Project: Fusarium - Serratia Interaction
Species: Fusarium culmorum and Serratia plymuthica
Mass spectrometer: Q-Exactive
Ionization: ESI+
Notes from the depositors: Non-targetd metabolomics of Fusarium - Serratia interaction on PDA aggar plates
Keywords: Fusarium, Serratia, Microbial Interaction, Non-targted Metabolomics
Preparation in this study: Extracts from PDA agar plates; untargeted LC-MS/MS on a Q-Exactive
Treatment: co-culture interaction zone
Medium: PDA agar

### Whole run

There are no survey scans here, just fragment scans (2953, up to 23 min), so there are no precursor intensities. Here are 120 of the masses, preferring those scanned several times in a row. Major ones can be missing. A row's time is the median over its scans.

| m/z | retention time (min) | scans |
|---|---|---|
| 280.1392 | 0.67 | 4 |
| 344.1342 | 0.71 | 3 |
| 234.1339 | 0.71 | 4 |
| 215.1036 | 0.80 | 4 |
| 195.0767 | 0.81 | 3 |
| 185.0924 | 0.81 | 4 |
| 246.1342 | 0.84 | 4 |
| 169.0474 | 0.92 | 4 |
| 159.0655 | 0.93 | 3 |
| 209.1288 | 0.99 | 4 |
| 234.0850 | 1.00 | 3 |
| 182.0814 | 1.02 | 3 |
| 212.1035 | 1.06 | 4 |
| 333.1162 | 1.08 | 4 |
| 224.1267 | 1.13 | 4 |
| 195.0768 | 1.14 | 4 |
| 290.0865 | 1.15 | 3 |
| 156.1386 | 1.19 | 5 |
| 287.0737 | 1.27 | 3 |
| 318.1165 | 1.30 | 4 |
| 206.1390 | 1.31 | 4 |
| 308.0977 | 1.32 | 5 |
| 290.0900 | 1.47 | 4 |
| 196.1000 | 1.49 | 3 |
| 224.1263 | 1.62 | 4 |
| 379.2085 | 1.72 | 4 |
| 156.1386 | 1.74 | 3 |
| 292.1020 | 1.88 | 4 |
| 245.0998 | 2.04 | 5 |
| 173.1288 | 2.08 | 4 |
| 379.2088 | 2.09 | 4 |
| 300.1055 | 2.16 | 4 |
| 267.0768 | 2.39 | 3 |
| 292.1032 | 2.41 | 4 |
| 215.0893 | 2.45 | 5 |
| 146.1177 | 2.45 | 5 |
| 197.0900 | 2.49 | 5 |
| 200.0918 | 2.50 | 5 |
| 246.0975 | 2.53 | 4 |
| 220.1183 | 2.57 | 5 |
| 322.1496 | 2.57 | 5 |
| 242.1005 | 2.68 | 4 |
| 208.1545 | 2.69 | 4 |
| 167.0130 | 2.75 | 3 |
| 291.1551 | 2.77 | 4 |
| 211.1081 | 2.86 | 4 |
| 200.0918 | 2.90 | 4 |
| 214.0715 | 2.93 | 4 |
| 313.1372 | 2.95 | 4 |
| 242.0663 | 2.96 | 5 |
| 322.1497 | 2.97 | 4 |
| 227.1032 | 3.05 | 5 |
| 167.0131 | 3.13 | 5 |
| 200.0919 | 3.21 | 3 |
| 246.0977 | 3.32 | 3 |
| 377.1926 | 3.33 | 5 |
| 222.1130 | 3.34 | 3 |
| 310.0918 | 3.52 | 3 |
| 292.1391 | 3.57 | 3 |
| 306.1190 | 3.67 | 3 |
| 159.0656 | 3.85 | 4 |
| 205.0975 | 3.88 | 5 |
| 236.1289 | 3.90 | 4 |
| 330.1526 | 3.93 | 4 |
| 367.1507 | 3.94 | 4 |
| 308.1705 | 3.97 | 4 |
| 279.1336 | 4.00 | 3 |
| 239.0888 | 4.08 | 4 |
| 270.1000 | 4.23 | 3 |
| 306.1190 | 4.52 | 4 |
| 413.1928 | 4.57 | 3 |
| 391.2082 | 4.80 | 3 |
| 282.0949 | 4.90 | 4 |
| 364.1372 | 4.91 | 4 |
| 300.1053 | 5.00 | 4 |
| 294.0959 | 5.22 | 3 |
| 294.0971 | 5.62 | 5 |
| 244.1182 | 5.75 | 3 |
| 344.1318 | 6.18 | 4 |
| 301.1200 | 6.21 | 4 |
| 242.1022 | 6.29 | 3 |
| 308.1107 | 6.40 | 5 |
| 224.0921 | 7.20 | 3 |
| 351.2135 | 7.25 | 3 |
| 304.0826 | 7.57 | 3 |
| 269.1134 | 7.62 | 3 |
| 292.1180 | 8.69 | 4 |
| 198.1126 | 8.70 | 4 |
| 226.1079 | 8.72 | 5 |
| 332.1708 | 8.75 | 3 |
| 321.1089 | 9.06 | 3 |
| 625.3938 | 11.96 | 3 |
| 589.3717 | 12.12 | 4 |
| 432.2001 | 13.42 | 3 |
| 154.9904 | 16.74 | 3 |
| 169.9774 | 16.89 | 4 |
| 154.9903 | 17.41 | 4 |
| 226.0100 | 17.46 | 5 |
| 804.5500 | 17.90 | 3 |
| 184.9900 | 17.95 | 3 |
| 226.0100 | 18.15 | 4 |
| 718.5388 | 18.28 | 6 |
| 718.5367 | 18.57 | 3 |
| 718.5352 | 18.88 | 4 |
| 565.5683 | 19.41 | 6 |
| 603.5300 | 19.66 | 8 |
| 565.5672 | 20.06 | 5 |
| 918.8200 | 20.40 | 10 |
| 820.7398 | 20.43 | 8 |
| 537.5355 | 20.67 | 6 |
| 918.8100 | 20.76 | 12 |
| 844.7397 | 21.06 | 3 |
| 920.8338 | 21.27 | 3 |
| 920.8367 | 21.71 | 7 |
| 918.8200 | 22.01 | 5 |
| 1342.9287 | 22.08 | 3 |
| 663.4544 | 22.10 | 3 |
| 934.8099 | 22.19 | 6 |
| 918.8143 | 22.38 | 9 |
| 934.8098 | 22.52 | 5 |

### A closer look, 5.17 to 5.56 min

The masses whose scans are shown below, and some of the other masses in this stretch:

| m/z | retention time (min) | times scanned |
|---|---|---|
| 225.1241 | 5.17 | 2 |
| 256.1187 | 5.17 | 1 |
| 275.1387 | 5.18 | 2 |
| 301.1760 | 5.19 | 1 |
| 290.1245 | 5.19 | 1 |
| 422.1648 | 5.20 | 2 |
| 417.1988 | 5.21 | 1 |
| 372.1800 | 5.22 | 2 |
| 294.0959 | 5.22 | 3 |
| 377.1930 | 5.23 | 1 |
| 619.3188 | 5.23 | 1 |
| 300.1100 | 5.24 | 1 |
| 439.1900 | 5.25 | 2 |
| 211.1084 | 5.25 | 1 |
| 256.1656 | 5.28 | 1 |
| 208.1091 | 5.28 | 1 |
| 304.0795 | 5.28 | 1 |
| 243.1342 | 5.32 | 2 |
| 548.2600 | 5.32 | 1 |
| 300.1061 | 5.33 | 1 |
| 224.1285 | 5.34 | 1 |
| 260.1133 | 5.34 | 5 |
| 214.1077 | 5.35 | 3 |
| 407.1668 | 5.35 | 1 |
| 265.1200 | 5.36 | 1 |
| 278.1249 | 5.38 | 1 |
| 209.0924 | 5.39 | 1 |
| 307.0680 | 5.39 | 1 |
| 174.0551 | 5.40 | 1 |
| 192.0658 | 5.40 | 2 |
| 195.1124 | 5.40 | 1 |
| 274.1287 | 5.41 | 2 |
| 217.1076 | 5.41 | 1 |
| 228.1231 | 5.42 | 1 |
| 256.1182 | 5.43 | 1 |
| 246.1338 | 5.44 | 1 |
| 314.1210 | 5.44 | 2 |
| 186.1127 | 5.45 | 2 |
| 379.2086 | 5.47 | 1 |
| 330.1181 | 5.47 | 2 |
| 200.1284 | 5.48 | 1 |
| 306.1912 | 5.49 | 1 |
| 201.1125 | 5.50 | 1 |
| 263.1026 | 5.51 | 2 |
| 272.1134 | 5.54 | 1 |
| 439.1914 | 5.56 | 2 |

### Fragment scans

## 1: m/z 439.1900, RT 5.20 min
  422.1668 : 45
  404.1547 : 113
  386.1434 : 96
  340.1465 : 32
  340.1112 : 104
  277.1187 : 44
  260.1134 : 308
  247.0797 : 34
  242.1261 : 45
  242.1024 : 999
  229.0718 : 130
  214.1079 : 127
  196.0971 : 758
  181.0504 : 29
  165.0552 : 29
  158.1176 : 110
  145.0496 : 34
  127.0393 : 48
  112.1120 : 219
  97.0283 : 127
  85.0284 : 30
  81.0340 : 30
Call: Mass differences fit H2O + NH3 to 404.1547. Low-mass fragments fit 112.1120 C7H14N+. Tentative formulas, best first: C21H31N2O6S+ 0.48. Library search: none.

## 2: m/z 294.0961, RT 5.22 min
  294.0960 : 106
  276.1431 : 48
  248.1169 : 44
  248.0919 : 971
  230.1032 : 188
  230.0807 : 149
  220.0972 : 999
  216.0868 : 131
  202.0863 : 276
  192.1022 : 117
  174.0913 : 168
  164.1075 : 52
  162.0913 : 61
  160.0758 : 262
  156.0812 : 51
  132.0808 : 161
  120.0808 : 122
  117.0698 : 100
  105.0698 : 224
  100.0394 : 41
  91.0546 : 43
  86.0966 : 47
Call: The ion is C14H16NO6+. Likely class: Carboxylic acids and derivatives.
Peak assignments:
- m/z 91.0546 C7H7+
- m/z 100.0394 C4H6NO2+
- m/z 105.0698 C8H9+
- m/z 117.0698 C9H9+
- m/z 120.0808 C8H10N+
- m/z 132.0808 C9H10N+
- m/z 156.0812 C11H10N+
- m/z 160.0758 C10H10NO+
- m/z 162.0913 C10H12NO+
- m/z 164.1075 C10H14NO+
- m/z 174.0913 C11H12NO+
- m/z 192.1022 C11H14NO2+
- m/z 202.0863 C12H12NO2+ loss of C2H4O4
- m/z 220.0972 C12H14NO3+ loss of C2H2O3
- m/z 230.0807 C13H12NO3+ loss of CH2O2 + H2O
- m/z 248.0919 C13H14NO4+ loss of CH2O2
- m/z 294.0960 precursor

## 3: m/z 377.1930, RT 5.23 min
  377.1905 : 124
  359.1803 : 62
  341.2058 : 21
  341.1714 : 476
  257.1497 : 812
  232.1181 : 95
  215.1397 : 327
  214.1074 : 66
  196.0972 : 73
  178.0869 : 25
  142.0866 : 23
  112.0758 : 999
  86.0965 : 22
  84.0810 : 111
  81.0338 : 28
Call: Ion C16H29N2O8+, likely [M+H]+ of C16H28N2O8; structure open.
Peak assignments:
- m/z 84.0810 C5H10N+
- m/z 112.0758 C6H10NO+
- m/z 196.0972 C10H14NO3+
- m/z 214.1074 C10H16NO4+
- m/z 215.1397 C10H19N2O3+
- m/z 232.1181 C10H18NO5+
- m/z 257.1497 C12H21N2O4+
- m/z 341.1714 C16H25N2O6+ loss of 2 H2O
- m/z 359.1803 C16H27N2O7+ loss of H2O
- m/z 377.1905 precursor

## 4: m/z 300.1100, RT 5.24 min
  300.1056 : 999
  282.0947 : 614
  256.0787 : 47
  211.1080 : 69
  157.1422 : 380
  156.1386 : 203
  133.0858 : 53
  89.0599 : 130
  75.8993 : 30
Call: Low-mass fragments fit 156.1386 C9H18NO+, 89.0599 C4H9O2+. No formula scored well. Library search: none.

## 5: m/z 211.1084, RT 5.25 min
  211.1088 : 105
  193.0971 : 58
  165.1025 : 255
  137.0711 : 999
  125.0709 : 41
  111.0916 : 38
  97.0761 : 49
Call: Ion C10H15N2O3+, likely [M+H]+ of C10H14N2O3; structure open.
Peak assignments:
- m/z 97.0761 C5H9N2+
- m/z 125.0709 C6H9N2O+ loss of C4H6O2
- m/z 137.0711 C7H9N2O+ loss of C3H6O2
- m/z 165.1025 C9H13N2O+ loss of CH2O2
- m/z 193.0971 C10H13N2O2+ loss of H2O
- m/z 211.1088 precursor

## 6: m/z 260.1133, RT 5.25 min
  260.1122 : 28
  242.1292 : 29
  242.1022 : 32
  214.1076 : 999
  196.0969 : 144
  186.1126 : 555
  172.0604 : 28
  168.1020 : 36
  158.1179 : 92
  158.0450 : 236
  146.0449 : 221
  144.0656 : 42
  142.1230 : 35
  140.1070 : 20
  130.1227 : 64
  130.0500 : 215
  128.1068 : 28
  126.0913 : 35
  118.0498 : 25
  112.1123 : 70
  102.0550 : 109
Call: The ion is C11H18NO6+. Likely class: Carboxylic acids and derivatives.
Peak assignments:
- m/z 102.0550 C4H8NO2+
- m/z 112.1123 C7H14N+
- m/z 130.0500 C5H8NO3+
- m/z 130.1227 C7H16NO+
- m/z 144.0656 C6H10NO3+
- m/z 146.0449 C5H8NO4+
- m/z 158.0450 C6H8NO4+
- m/z 158.1179 C8H16NO2+
- m/z 186.1126 C9H16NO3+ loss of C2H2O3
- m/z 196.0969 C10H14NO3+ loss of CH2O2 + H2O
- m/z 214.1076 C10H16NO4+ loss of CH2O2
- m/z 260.1122 precursor

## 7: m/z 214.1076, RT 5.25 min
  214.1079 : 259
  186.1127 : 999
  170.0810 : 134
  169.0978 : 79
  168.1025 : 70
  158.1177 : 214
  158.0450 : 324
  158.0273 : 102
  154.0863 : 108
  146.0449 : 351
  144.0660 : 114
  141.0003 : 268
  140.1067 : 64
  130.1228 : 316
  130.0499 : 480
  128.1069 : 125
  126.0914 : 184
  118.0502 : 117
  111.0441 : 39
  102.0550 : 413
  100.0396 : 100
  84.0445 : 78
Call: The ion is C10H16NO4+.
Peak assignments:
- m/z 84.0445 C4H6NO+
- m/z 100.0396 C4H6NO2+
- m/z 102.0550 C4H8NO2+
- m/z 118.0502 C4H8NO3+ loss of C6H8O
- m/z 126.0914 C7H12NO+ loss of C3H4O3
- m/z 128.1069 C7H14NO+ loss of C3H2O3
- m/z 130.0499 C5H8NO3+ loss of C5H8O
- m/z 130.1228 C7H16NO+ loss of C3O3
- m/z 140.1067 C8H14NO+ loss of C2H2O3
- m/z 144.0660 C6H10NO3+ loss of C4H6O
- m/z 146.0449 C5H8NO4+ loss of C5H8
- m/z 154.0863 C8H12NO2+ loss of C2H4O2
- m/z 158.0450 C6H8NO4+ loss of C4H8
- m/z 158.1177 C8H16NO2+ loss of C2O2
- m/z 168.1025 C9H14NO2+ loss of CH2O2
- m/z 170.0810 C8H12NO3+ loss of C2H4O
- m/z 186.1127 C9H16NO3+ loss of CO
- m/z 214.1079 precursor

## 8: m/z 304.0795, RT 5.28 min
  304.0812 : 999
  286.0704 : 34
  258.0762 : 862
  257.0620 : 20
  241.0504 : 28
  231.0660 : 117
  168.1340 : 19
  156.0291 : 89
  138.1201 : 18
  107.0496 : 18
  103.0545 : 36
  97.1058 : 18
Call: Best ion formula, uncertain: C15H14NO6+.
Peak assignments:
- m/z 103.0545 C8H7+
- m/z 156.0291 C6H6NO4+
- m/z 231.0660 C13H11O4+ loss of C2H3NO2
- m/z 258.0762 C14H12NO4+ loss of CH2O2
- m/z 304.0812 precursor

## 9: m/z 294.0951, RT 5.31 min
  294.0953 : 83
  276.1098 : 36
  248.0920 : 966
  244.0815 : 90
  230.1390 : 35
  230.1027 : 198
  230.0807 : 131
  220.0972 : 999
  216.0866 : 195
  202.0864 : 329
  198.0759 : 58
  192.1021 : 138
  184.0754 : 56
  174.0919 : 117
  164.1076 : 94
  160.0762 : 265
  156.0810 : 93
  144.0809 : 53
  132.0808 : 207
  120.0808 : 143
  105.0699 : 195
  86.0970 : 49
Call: The ion is C14H16NO6+. Likely class: Carboxylic acids and derivatives.
Peak assignments:
- m/z 105.0699 C8H9+
- m/z 120.0808 C8H10N+
- m/z 132.0808 C9H10N+
- m/z 144.0809 C10H10N+
- m/z 156.0810 C11H10N+
- m/z 160.0762 C10H10NO+
- m/z 164.1076 C10H14NO+
- m/z 174.0919 C11H12NO+
- m/z 184.0754 C12H10NO+
- m/z 192.1021 C11H14NO2+
- m/z 198.0759 C9H12NO4+ loss of C5H4O2
- m/z 202.0864 C12H12NO2+ loss of C2H4O4
- m/z 220.0972 C12H14NO3+ loss of C2H2O3
- m/z 230.0807 C13H12NO3+ loss of CH2O2 + H2O
- m/z 244.0815 C10H14NO6+ loss of C4H2
- m/z 248.0920 C13H14NO4+ loss of CH2O2
- m/z 294.0953 precursor

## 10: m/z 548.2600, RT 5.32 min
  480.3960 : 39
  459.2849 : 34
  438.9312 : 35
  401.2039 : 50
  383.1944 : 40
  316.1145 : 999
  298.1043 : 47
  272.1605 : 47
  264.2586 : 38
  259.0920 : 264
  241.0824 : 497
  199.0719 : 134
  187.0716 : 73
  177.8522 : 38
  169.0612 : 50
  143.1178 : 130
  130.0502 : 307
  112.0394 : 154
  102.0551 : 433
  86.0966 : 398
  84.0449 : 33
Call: Low-mass fragments fit 130.0502 C5H8NO3+, 112.0394 C5H6NO2+, 102.0551 C4H8NO2+, 86.0966 C5H12N+. No formula scored well. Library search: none.

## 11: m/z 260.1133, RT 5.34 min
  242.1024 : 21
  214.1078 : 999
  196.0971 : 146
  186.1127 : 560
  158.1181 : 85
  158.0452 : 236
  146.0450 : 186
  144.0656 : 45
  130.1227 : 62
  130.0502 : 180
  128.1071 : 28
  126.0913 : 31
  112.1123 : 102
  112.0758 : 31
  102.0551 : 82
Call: The ion is C11H18NO6+. Likely class: Carboxylic acids and derivatives.
Peak assignments:
- m/z 102.0551 C4H8NO2+
- m/z 112.1123 C7H14N+
- m/z 130.0502 C5H8NO3+
- m/z 130.1227 C7H16NO+
- m/z 144.0656 C6H10NO3+
- m/z 146.0450 C5H8NO4+
- m/z 158.0452 C6H8NO4+
- m/z 158.1181 C8H16NO2+
- m/z 186.1127 C9H16NO3+ loss of C2H2O3
- m/z 196.0971 C10H14NO3+ loss of CH2O2 + H2O
- m/z 214.1078 C10H16NO4+ loss of CH2O2

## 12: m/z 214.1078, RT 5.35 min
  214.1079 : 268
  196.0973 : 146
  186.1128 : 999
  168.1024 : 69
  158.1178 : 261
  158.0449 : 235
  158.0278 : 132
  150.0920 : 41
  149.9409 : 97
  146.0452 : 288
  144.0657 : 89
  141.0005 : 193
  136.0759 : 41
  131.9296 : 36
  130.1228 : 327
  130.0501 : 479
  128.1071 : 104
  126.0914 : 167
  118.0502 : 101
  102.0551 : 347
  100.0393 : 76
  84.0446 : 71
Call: The ion is C10H16NO4+.
Peak assignments:
- m/z 84.0446 C4H6NO+
- m/z 100.0393 C4H6NO2+
- m/z 102.0551 C4H8NO2+
- m/z 118.0502 C4H8NO3+ loss of C6H8O
- m/z 126.0914 C7H12NO+ loss of C3H4O3
- m/z 128.1071 C7H14NO+ loss of C3H2O3
- m/z 130.0501 C5H8NO3+ loss of C5H8O
- m/z 130.1228 C7H16NO+ loss of C3O3
- m/z 136.0759 C8H10NO+ loss of C2H6O3
- m/z 144.0657 C6H10NO3+ loss of C4H6O
- m/z 146.0452 C5H8NO4+ loss of C5H8
- m/z 150.0920 C9H12NO+ loss of CH2O2 + H2O
- m/z 158.0449 C6H8NO4+ loss of C4H8
- m/z 158.1178 C8H16NO2+ loss of C2O2
- m/z 168.1024 C9H14NO2+ loss of CH2O2
- m/z 186.1128 C9H16NO3+ loss of CO
- m/z 196.0973 C10H14NO3+ loss of H2O
- m/z 214.1079 precursor

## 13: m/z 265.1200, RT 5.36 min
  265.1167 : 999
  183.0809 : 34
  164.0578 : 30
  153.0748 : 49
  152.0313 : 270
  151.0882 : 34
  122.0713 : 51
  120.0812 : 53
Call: Low-mass fragments fit 122.0713 C6H8N3+, 120.0812 C8H10N+. No formula scored well. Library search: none.

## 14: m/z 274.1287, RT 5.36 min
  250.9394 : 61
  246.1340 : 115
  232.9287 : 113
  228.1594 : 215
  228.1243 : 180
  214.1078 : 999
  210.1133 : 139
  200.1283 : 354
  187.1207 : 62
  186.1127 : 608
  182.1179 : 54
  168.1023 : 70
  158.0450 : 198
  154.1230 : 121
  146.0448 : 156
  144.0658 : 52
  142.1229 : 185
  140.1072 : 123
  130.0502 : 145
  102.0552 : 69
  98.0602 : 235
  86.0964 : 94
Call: Ion C12H20NO6+, likely [M+H]+ of C12H19NO6; structure open. Likely class: Carboxylic acids and derivatives.
Peak assignments:
- m/z 86.0964 C5H12N+
- m/z 98.0602 C5H8NO+
- m/z 102.0552 C4H8NO2+
- m/z 130.0502 C5H8NO3+
- m/z 140.1072 C8H14NO+
- m/z 142.1229 C8H16NO+
- m/z 144.0658 C6H10NO3+
- m/z 146.0448 C5H8NO4+
- m/z 154.1230 C9H16NO+
- m/z 158.0450 C6H8NO4+
- m/z 168.1023 C9H14NO2+
- m/z 182.1179 C10H16NO2+ loss of C2H4O4
- m/z 186.1127 C9H16NO3+ loss of C3H4O3
- m/z 200.1283 C10H18NO3+ loss of C2H2O3
- m/z 210.1133 C11H16NO3+ loss of CH2O2 + H2O
- m/z 214.1078 C10H16NO4+ loss of C2H4O2
- m/z 228.1243 C11H18NO4+ loss of CH2O2
- m/z 246.1340 C11H20NO5+ loss of CO

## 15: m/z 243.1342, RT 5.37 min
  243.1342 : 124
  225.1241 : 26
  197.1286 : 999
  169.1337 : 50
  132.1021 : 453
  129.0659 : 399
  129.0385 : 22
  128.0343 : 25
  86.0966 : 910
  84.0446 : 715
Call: Ion C11H19N2O4+, likely [M+H]+ of C11H18N2O4; structure open. Likely class: Carboxylic acids and derivatives.
Peak assignments:
- m/z 84.0446 C4H6NO+
- m/z 86.0966 C5H12N+
- m/z 129.0659 C5H9N2O2+
- m/z 132.1021 C6H14NO2+
- m/z 169.1337 C9H17N2O+ loss of C2H2O3
- m/z 197.1286 C10H17N2O2+ loss of CH2O2
- m/z 243.1342 precursor
Structure candidates for C11H18N2O4 [M+H]+, most likely first:
- 3-(5-butan-2-yl-3,6-dioxopiperazin-2-yl)propanoic acid, CCC(C)C1NC(=O)C(CCC(=O)O)NC1=O: 7%
- PyroglutamylIsoleucine, CCC(C)C(NC(=O)C1CCC(=O)N1)C(=O)O: 6%
- Pyroglutamylleucine, CC(C)CC(NC(=O)C1CCC(=O)N1)C(=O)O: 5%
- not listed: 82%

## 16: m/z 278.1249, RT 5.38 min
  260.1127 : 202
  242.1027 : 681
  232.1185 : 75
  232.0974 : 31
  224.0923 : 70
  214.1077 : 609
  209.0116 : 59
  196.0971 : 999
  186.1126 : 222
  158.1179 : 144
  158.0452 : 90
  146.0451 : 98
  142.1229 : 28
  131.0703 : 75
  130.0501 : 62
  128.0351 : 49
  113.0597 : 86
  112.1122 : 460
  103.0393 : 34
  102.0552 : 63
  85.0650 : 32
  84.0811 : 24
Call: Ion C11H20NO7+, likely [M+H]+ of C11H19NO7; structure open. Likely class: Carboxylic acids and derivatives.
Peak assignments:
- m/z 102.0552 C4H8NO2+
- m/z 112.1122 C7H14N+
- m/z 113.0597 C6H9O2+
- m/z 128.0351 C5H6NO3+
- m/z 130.0501 C5H8NO3+
- m/z 131.0703 C6H11O3+
- m/z 146.0451 C5H8NO4+
- m/z 158.0452 C6H8NO4+
- m/z 158.1179 C8H16NO2+
- m/z 186.1126 C9H16NO3+ loss of C2H4O4
- m/z 196.0971 C10H14NO3+
- m/z 214.1077 C10H16NO4+ loss of CH2O2 + H2O
- m/z 224.0923 C11H14NO4+ loss of 3 H2O
- m/z 232.1185 C10H18NO5+ loss of CH2O2
- m/z 242.1027 C11H16NO5+ loss of 2 H2O
- m/z 260.1127 C11H18NO6+ loss of H2O

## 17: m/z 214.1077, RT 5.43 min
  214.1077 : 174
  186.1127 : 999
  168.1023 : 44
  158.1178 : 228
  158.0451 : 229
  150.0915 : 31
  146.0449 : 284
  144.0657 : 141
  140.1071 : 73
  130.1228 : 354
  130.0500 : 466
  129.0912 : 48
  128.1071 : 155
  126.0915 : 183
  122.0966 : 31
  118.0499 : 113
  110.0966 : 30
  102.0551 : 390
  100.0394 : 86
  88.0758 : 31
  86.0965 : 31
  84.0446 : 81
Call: The ion is C10H16NO4+.
Peak assignments:
- m/z 84.0446 C4H6NO+
- m/z 100.0394 C4H6NO2+
- m/z 102.0551 C4H8NO2+
- m/z 118.0499 C4H8NO3+ loss of C6H8O
- m/z 126.0915 C7H12NO+ loss of C3H4O3
- m/z 128.1071 C7H14NO+ loss of C3H2O3
- m/z 129.0912 C7H13O2+ loss of C3H3NO2
- m/z 130.0500 C5H8NO3+ loss of C5H8O
- m/z 130.1228 C7H16NO+ loss of C3O3
- m/z 140.1071 C8H14NO+ loss of C2H2O3
- m/z 144.0657 C6H10NO3+ loss of C4H6O
- m/z 146.0449 C5H8NO4+ loss of C5H8
- m/z 158.0451 C6H8NO4+ loss of C4H8
- m/z 158.1178 C8H16NO2+ loss of C2O2
- m/z 168.1023 C9H14NO2+ loss of CH2O2
- m/z 186.1127 C9H16NO3+ loss of CO
- m/z 214.1077 precursor

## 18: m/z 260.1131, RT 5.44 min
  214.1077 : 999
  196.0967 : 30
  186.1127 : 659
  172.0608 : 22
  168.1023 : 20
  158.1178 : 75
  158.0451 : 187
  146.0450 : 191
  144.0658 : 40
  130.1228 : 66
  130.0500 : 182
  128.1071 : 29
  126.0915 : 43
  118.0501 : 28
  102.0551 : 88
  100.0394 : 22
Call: The ion is C11H18NO6+. Likely class: Carboxylic acids and derivatives.
Peak assignments:
- m/z 102.0551 C4H8NO2+
- m/z 126.0915 C7H12NO+
- m/z 130.0500 C5H8NO3+
- m/z 130.1228 C7H16NO+
- m/z 146.0450 C5H8NO4+
- m/z 158.0451 C6H8NO4+
- m/z 158.1178 C8H16NO2+
- m/z 186.1127 C9H16NO3+ loss of C2H2O3
- m/z 214.1077 C10H16NO4+ loss of CH2O2

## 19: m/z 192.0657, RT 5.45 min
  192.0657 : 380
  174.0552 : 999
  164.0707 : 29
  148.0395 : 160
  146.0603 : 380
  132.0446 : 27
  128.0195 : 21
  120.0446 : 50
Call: The ion is C10H10NO3+.
Peak assignments:
- m/z 120.0446 C7H6NO+ loss of C3H4O2
- m/z 146.0603 C9H8NO+ loss of CH2O2
- m/z 148.0395 C8H6NO2+ loss of C2H4O
- m/z 174.0552 C10H8NO2+ loss of H2O
- m/z 192.0657 precursor

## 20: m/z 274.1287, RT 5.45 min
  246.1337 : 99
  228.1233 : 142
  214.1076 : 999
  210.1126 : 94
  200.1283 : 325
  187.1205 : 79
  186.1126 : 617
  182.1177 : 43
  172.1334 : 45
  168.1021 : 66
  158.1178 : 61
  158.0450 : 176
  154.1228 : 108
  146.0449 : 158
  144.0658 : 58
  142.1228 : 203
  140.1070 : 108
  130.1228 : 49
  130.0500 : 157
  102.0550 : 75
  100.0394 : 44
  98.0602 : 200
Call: The ion is C12H20NO6+. Likely class: Carboxylic acids and derivatives.
Peak assignments:
- m/z 98.0602 C5H8NO+
- m/z 100.0394 C4H6NO2+
- m/z 102.0550 C4H8NO2+
- m/z 130.0500 C5H8NO3+
- m/z 130.1228 C7H16NO+
- m/z 140.1070 C8H14NO+
- m/z 142.1228 C8H16NO+
- m/z 144.0658 C6H10NO3+
- m/z 146.0449 C5H8NO4+
- m/z 154.1228 C9H16NO+
- m/z 158.0450 C6H8NO4+
- m/z 158.1178 C8H16NO2+
- m/z 168.1021 C9H14NO2+
- m/z 172.1334 C9H18NO2+
- m/z 182.1177 C10H16NO2+ loss of C2H4O4
- m/z 186.1126 C9H16NO3+ loss of C3H4O3
- m/z 200.1283 C10H18NO3+ loss of C2H2O3
- m/z 210.1126 C11H16NO3+ loss of CH2O2 + H2O
- m/z 214.1076 C10H16NO4+ loss of C2H4O2
- m/z 228.1233 C11H18NO4+ loss of CH2O2
- m/z 246.1337 C11H20NO5+ loss of CO

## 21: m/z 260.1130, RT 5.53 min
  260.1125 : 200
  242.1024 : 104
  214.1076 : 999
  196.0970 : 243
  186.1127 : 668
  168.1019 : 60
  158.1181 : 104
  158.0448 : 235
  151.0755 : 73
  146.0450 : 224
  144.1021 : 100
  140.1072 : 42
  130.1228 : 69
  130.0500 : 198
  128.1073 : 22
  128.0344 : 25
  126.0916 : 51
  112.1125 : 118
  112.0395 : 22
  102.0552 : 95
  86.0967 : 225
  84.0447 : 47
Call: The ion is C11H18NO6+. Likely class: Carboxylic acids and derivatives.
Peak assignments:
- m/z 84.0447 C4H6NO+
- m/z 86.0967 C5H12N+
- m/z 102.0552 C4H8NO2+
- m/z 112.1125 C7H14N+
- m/z 126.0916 C7H12NO+
- m/z 130.0500 C5H8NO3+
- m/z 130.1228 C7H16NO+
- m/z 140.1072 C8H14NO+
- m/z 144.1021 C7H14NO2+
- m/z 146.0450 C5H8NO4+
- m/z 151.0755 C9H11O2+
- m/z 158.0448 C6H8NO4+
- m/z 158.1181 C8H16NO2+
- m/z 168.1019 C9H14NO2+ loss of C2H4O4
- m/z 186.1127 C9H16NO3+ loss of C2H2O3
- m/z 196.0970 C10H14NO3+ loss of CH2O2 + H2O
- m/z 214.1076 C10H16NO4+ loss of CH2O2
- m/z 242.1024 C11H16NO5+ loss of H2O
- m/z 260.1125 precursor

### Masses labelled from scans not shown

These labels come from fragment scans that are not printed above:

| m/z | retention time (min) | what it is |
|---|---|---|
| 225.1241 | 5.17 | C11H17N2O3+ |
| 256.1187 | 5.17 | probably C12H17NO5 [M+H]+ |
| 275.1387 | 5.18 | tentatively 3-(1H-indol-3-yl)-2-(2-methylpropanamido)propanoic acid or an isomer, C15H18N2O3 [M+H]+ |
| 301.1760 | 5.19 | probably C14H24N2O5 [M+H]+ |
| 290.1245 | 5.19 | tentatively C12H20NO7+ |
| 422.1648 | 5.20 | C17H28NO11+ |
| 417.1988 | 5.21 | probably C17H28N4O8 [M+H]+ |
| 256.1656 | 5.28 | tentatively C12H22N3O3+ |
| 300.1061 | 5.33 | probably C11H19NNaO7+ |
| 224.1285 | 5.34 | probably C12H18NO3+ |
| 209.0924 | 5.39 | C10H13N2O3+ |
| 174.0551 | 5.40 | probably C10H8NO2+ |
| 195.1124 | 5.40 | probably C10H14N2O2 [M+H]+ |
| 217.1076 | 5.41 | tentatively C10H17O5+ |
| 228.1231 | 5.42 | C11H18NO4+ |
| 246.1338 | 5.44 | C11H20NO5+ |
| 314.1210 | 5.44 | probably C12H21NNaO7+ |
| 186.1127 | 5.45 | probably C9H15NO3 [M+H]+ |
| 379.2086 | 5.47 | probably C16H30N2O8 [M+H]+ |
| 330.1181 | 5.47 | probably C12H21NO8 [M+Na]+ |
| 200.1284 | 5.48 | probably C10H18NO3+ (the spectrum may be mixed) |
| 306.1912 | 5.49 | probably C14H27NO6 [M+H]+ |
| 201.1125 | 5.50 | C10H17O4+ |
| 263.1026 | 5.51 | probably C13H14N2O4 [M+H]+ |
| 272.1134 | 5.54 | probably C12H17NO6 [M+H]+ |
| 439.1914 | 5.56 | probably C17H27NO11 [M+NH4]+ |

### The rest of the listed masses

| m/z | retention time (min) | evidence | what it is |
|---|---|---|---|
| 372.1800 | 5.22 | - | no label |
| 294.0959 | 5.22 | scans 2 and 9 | C14H16NO6+ |
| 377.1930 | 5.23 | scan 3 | probably C16H28N2O8 [M+H]+ |
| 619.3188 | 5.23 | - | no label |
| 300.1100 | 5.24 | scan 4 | no label |
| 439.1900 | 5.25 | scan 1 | no label |
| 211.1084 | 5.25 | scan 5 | probably C10H14N2O3 [M+H]+ |
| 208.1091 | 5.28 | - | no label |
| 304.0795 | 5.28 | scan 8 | tentatively C15H14NO6+ |
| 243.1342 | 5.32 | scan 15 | probably C11H18N2O4 [M+H]+ |
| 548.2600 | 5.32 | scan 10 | no label |
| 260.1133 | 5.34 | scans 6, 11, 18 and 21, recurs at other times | C11H18NO6+ (perhaps background, or a peak's tail) |
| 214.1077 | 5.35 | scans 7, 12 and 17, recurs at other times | C10H16NO4+ (perhaps background, or a peak's tail) |
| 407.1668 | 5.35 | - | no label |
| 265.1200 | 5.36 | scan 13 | no label |
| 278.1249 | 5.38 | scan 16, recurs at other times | probably C11H19NO7 [M+H]+ (perhaps background, or a peak's tail) |
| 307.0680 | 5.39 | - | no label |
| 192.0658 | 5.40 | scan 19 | C10H10NO3+ |
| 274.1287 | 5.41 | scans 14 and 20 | probably C12H19NO6 [M+H]+ |
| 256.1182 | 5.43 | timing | probably [M+H-H2O]+ of the molecule that gives 274.1287 (C12H19NO6) |

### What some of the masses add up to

- At 5.41 min, 2 masses probably come from one molecule, C12H19NO6: 274.1287 [M+H]+ and 256.1182 [M+H-H2O]+.